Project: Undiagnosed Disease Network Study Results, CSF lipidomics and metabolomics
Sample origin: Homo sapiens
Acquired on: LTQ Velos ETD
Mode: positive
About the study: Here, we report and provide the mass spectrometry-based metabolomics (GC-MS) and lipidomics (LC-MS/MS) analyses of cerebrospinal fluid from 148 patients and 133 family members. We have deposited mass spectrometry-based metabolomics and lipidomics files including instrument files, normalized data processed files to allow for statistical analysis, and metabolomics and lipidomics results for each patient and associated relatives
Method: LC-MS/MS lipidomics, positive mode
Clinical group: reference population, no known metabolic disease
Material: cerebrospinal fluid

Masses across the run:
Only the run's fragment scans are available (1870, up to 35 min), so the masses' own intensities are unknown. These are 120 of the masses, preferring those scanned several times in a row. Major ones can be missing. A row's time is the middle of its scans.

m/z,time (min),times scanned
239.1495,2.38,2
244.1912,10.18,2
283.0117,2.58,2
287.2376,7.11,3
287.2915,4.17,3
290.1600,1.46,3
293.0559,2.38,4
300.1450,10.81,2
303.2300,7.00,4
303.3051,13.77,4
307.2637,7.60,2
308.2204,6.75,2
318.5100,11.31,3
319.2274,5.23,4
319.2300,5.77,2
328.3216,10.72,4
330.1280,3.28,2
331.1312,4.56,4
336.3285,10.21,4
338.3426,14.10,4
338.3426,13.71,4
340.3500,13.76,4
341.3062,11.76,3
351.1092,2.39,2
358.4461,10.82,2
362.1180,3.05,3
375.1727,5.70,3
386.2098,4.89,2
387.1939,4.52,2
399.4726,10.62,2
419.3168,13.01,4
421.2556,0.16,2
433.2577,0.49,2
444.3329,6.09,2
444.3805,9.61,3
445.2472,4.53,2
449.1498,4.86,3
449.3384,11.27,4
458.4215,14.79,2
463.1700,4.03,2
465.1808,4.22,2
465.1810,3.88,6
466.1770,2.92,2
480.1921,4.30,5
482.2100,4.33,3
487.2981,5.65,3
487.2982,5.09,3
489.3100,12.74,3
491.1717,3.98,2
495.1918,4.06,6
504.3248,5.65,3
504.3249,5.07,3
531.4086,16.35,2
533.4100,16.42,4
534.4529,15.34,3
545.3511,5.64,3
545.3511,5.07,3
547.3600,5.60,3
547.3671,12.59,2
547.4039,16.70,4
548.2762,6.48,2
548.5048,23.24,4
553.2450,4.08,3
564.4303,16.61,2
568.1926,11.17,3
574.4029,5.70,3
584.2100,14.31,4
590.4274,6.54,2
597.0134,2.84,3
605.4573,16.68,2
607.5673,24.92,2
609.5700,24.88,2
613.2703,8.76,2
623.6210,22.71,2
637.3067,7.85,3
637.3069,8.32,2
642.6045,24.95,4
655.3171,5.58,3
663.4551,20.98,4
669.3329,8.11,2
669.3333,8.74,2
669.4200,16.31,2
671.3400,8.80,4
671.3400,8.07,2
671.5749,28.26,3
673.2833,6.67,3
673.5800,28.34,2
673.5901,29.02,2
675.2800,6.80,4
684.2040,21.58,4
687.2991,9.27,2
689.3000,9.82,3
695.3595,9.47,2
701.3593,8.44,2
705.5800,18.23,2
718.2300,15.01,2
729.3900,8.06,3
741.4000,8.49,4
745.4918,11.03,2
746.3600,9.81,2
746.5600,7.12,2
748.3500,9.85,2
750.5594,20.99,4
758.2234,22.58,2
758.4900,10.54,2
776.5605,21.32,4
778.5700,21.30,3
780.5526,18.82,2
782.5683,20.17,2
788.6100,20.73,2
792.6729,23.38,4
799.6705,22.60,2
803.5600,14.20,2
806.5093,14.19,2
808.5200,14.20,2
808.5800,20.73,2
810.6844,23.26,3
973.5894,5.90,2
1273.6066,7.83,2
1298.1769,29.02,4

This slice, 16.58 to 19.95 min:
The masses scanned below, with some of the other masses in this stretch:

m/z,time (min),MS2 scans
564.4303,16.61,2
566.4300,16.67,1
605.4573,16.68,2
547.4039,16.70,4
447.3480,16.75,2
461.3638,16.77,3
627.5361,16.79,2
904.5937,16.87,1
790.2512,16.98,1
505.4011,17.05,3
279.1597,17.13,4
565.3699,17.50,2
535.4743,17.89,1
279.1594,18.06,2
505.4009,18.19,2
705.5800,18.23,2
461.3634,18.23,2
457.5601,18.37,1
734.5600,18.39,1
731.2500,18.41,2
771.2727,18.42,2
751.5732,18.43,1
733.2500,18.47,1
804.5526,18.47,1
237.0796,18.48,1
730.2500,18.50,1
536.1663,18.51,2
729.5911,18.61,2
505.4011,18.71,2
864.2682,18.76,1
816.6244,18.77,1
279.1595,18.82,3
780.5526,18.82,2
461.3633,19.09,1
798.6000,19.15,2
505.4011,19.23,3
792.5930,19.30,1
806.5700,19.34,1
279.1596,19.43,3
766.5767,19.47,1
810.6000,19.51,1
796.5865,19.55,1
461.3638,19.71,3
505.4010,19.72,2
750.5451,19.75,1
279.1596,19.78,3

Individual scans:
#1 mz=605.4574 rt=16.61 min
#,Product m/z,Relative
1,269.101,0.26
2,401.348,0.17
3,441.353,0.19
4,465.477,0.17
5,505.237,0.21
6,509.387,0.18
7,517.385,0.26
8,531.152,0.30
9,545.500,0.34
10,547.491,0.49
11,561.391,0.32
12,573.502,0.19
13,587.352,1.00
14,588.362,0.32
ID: Tentative composition C40H61O4+.

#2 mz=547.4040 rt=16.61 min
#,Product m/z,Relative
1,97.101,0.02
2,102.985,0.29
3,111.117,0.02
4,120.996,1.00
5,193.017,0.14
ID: Tentative composition C30H59O6S+.
Assigned peaks:
102.985 C3H3O2S+
120.996 C3H5O3S+
193.017 C6H9O5S+

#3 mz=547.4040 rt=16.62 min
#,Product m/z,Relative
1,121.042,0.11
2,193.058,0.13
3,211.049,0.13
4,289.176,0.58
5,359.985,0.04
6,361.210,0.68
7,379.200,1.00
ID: Tentative composition C30H59O6S+. This scan alone may not settle the call. Some main peaks are unassigned, so the spectrum may be mixed.

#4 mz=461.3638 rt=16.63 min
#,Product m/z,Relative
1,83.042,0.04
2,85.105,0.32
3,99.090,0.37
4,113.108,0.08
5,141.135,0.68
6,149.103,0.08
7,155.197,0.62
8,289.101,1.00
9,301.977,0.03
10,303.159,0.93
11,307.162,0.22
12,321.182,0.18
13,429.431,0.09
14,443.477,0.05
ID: The ion is C29H49O4+. This scan alone may not settle the call. Some main peaks are unassigned, so the spectrum may be mixed.

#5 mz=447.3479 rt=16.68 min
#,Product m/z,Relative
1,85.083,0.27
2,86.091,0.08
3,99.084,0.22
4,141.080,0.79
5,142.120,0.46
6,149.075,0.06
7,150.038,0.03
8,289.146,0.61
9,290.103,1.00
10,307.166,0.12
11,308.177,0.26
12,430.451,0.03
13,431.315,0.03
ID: Tentative composition C28H47O4+. Some main peaks are unassigned, so the spectrum may be mixed.

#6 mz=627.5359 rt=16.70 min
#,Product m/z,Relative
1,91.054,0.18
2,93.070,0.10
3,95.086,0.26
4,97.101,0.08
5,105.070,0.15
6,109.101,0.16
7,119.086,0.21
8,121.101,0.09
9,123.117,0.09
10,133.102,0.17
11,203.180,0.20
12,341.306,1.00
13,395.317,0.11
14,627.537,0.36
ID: Tentative composition C41H71O4+.
Assigned peaks:
91.054 C7H7+
93.070 C7H9+
95.086 C7H11+
97.101 C7H13+
105.070 C8H9+
109.101 C8H13+
119.086 C9H11+
121.101 C9H13+
123.117 C9H15+
133.102 C10H13+
203.180 C15H23+
341.306 C21H41O3+
395.317 C24H43O4+
627.537 C41H71O4+ precursor

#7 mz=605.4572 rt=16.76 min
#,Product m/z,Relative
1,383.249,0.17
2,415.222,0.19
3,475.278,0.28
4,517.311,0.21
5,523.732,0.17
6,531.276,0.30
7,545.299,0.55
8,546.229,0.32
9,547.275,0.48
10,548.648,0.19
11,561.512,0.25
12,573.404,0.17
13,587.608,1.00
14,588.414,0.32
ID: Tentative composition C40H61O4+. This scan alone may not settle the call.

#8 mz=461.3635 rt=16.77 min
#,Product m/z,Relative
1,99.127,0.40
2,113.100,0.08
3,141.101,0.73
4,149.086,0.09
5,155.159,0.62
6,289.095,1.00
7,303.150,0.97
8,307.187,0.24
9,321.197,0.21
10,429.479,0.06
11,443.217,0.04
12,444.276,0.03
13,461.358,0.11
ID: Tentative composition C29H49O4+. This scan alone may not settle the call. Some main peaks are unassigned, so the spectrum may be mixed.

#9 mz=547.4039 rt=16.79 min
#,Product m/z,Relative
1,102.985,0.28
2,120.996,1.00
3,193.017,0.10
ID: Tentative composition C30H59O6S+.
Assigned peaks:
102.985 C3H3O2S+
120.996 C3H5O3S+
193.017 C6H9O5S+

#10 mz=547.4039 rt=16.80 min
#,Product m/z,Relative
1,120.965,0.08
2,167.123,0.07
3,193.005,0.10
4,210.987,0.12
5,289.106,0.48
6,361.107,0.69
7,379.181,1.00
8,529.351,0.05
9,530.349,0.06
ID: Tentative composition C30H59O6S+. This scan alone may not settle the call. Some main peaks are unassigned, so the spectrum may be mixed.

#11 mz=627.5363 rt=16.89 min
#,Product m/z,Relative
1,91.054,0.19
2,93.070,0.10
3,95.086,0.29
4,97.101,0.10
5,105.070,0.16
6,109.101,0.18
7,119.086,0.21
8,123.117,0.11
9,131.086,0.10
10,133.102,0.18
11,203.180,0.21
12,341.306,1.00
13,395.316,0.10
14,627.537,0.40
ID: Tentative composition C41H71O4+.
Assigned peaks:
91.054 C7H7+
93.070 C7H9+
95.086 C7H11+
97.101 C7H13+
105.070 C8H9+
109.101 C8H13+
119.086 C9H11+
123.117 C9H15+
131.086 C10H11+
133.102 C10H13+
203.180 C15H23+
341.306 C21H41O3+
395.316 C24H43O4+
627.537 C41H71O4+ precursor

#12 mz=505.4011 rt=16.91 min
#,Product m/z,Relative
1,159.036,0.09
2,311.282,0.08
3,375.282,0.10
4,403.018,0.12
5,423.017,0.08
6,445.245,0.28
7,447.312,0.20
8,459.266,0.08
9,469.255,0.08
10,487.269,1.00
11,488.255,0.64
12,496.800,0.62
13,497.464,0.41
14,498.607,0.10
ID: Tentative composition C30H53N2O4+. This scan alone may not settle the call. Some main peaks are unassigned, so the spectrum may be mixed.

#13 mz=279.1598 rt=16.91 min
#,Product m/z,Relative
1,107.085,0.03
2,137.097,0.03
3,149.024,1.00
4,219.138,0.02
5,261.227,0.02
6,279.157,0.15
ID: Tentatively Dibutyl phthalate, CCCCOC(=O)c1ccccc1C(=O)OCCCC or a related isomer (C16H22O4, [M+H]+). Class: Benzene and substituted derivatives.
Assigned peaks:
149.024 C8H5O3+
279.157 C16H23O4+ precursor

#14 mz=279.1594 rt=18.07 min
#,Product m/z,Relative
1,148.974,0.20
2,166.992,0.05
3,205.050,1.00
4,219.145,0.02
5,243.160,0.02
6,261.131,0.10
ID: The ion is C16H23O4+. This scan alone may not settle the call. Some main peaks are unassigned, so the spectrum may be mixed.

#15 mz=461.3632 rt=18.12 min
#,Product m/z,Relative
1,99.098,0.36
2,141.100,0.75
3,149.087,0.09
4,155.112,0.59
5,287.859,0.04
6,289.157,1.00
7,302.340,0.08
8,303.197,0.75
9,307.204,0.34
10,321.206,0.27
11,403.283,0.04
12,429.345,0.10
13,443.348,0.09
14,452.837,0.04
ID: Tentative composition C29H49O4+. Some main peaks are unassigned, so the spectrum may be mixed.

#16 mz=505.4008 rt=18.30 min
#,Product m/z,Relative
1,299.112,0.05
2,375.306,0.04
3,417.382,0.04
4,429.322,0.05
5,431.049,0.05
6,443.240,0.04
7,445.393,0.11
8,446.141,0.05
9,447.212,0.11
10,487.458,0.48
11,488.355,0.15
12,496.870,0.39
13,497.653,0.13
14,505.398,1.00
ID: Tentative composition C30H53N2O4+. This scan alone may not settle the call.

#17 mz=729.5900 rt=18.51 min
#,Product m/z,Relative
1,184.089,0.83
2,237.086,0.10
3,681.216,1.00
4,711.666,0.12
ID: Tentative composition C41H82N2O6P+. Some main peaks are unassigned, so the spectrum may be mixed.

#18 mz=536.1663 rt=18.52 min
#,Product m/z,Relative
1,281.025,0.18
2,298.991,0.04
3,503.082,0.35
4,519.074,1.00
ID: Reads as siloxane background ion. This scan alone may not settle the call.

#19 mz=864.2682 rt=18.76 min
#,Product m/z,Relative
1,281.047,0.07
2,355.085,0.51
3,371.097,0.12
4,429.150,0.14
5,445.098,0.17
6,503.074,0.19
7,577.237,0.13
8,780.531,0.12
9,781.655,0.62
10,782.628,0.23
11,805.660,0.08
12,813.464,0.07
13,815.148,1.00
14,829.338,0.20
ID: Reads as siloxane background ion. This scan alone may not settle the call.

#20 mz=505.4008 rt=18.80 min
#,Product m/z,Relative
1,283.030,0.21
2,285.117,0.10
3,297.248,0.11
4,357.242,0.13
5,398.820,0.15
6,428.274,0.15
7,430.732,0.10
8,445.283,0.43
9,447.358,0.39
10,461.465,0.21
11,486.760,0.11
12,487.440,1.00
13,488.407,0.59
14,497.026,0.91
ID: Tentative composition C30H53N2O4+. This scan alone may not settle the call.

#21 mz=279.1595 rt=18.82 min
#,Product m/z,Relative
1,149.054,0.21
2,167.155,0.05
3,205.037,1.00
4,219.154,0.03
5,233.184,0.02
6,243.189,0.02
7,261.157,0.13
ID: The ion is C16H23O4+. This scan alone may not settle the call. Some main peaks are unassigned, so the spectrum may be mixed.

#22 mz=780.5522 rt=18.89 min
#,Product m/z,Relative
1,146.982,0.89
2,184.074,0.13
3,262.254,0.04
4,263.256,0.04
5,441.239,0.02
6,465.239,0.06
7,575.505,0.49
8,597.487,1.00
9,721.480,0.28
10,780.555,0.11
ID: Likely formula C42H80NO8P ([M+Na]+, ion C42H80NNaO8P+). Class: Glycerophospholipids.
Assigned peaks:
146.982 C2H5NaO4P+
465.239 C23H39NaO6P+
575.505 C37H67O4+
721.480 C39H71NaO8P+ loss of C3H9N
780.555 C42H80NNaO8P+ precursor

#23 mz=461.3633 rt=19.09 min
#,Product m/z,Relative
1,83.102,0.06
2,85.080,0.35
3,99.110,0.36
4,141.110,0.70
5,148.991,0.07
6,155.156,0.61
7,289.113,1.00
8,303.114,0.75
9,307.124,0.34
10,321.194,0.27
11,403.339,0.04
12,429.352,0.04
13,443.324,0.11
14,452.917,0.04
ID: Tentative composition C29H49O4+. This scan alone may not settle the call. Some main peaks are unassigned, so the spectrum may be mixed.

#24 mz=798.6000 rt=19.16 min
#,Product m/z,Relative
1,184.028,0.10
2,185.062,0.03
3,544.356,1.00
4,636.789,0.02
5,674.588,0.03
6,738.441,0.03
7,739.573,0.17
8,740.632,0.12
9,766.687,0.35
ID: The ion is C45H85NO8P+. This scan alone may not settle the call.

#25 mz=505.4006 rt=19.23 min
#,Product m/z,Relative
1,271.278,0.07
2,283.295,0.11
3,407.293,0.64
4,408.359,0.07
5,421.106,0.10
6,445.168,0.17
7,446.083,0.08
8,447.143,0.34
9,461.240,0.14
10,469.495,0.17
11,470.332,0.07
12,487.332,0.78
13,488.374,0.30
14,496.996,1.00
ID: Tentative composition C30H53N2O4+. This scan alone may not settle the call.

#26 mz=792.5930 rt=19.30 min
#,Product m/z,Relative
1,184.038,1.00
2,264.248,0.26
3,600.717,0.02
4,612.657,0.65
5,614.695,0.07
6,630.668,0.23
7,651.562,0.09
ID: The ion is C46H83NO7P+. This scan alone may not settle the call. Some main peaks are unassigned, so the spectrum may be mixed.

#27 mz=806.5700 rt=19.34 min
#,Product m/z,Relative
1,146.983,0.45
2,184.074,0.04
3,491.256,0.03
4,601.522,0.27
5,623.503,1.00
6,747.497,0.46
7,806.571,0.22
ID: Tentative composition C44H82NNaO8P+. Class: Glycerophospholipids. This scan alone may not settle the call.
Assigned peaks:
146.983 C2H5NaO4P+
601.522 C39H69O4+
747.497 C41H73NaO8P+ loss of C3H9N
806.571 C44H82NNaO8P+ precursor

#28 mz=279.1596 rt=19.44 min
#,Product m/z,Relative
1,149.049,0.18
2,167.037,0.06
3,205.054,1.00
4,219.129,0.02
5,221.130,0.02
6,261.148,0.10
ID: The ion is C16H23O4+. This scan alone may not settle the call. Some main peaks are unassigned, so the spectrum may be mixed.

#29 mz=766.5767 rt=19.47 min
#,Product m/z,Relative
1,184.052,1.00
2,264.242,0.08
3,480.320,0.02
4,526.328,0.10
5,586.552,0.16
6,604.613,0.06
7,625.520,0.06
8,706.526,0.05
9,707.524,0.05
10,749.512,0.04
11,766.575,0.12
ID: Tentative composition C44H81NO7P+. This scan alone may not settle the call.
Assigned peaks:
625.520 C41H69O4+
766.575 C44H81NO7P+ precursor

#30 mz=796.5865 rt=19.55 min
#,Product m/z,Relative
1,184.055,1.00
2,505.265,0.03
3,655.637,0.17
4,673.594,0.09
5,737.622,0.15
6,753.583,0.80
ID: The ion is C45H83NO8P+. This scan alone may not settle the call.

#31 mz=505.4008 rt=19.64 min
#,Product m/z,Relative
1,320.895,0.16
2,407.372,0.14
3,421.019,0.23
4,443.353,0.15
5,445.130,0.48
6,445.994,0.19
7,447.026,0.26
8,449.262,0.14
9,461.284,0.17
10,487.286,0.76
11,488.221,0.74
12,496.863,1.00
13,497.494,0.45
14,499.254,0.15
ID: Tentative composition C30H53N2O4+. This scan alone may not settle the call.

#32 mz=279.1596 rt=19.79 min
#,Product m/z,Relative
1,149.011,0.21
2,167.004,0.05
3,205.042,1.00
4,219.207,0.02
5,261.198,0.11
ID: The ion is C16H23O4+. This scan alone may not settle the call. Some main peaks are unassigned, so the spectrum may be mixed.

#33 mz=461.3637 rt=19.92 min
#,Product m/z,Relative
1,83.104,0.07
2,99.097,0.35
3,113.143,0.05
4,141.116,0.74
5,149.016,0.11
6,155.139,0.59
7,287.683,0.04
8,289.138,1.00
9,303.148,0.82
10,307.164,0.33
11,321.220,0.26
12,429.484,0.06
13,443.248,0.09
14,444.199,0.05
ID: The ion is C29H49O4+. This scan alone may not settle the call. Some main peaks are unassigned, so the spectrum may be mixed.

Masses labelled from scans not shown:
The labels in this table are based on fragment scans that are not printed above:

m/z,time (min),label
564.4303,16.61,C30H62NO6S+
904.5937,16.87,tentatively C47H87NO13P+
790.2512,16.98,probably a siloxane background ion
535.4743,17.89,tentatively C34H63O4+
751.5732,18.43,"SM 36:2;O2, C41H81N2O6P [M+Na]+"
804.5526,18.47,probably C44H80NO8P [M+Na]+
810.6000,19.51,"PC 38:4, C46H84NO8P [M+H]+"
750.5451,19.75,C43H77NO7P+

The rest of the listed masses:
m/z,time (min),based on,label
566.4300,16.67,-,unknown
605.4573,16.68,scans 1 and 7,tentatively C40H61O4+
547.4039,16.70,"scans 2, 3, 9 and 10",tentatively C30H59O6S+
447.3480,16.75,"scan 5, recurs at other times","tentatively C28H47O4+ (the spectrum may be mixed) (perhaps background, or a peak's tail)"
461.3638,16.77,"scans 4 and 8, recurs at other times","probably C29H49O4+ (the spectrum may be mixed) (perhaps background, or a peak's tail)"
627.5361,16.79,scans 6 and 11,tentatively C41H71O4+
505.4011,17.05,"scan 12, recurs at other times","tentatively C30H53N2O4+ (the spectrum may be mixed) (perhaps background, or a peak's tail)"
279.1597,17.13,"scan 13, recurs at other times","tentatively Dibutyl phthalate or an isomer, C16H22O4 [M+H]+, usually a lab contaminant (perhaps background, or a peak's tail)"
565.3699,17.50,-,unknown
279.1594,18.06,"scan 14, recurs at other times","probably C16H23O4+ (the spectrum may be mixed) (perhaps background, or a peak's tail)"
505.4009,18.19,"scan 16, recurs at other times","tentatively C30H53N2O4+ (perhaps background, or a peak's tail)"
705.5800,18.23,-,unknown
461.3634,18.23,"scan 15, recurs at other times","tentatively C29H49O4+ (the spectrum may be mixed) (perhaps background, or a peak's tail)"
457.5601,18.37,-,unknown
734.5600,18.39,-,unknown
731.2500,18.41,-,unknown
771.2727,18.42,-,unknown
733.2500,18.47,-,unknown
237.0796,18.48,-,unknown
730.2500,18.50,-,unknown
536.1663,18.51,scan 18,probably a siloxane background ion
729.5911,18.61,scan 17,tentatively C41H82N2O6P+ (the spectrum may be mixed)
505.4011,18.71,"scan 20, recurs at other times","tentatively C30H53N2O4+ (perhaps background, or a peak's tail)"
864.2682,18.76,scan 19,probably a siloxane background ion
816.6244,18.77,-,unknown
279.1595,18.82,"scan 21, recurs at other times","probably C16H23O4+ (the spectrum may be mixed) (perhaps background, or a peak's tail)"
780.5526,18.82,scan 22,probably C42H80NO8P [M+Na]+
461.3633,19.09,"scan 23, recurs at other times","tentatively C29H49O4+ (the spectrum may be mixed) (perhaps background, or a peak's tail)"
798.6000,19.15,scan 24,probably C45H85NO8P+
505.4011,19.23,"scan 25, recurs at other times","tentatively C30H53N2O4+ (perhaps background, or a peak's tail)"
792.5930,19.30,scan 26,probably C46H83NO7P+ (the spectrum may be mixed)
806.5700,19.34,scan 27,tentatively C44H82NNaO8P+
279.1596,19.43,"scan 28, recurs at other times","probably C16H23O4+ (the spectrum may be mixed) (perhaps background, or a peak's tail)"
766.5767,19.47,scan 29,tentatively C44H81NO7P+
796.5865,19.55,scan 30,probably C45H83NO8P+
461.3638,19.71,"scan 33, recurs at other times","probably C29H49O4+ (the spectrum may be mixed) (perhaps background, or a peak's tail)"
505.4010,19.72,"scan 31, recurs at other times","tentatively C30H53N2O4+ (perhaps background, or a peak's tail)"
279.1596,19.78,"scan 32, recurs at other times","probably C16H23O4+ (the spectrum may be mixed) (perhaps background, or a peak's tail)"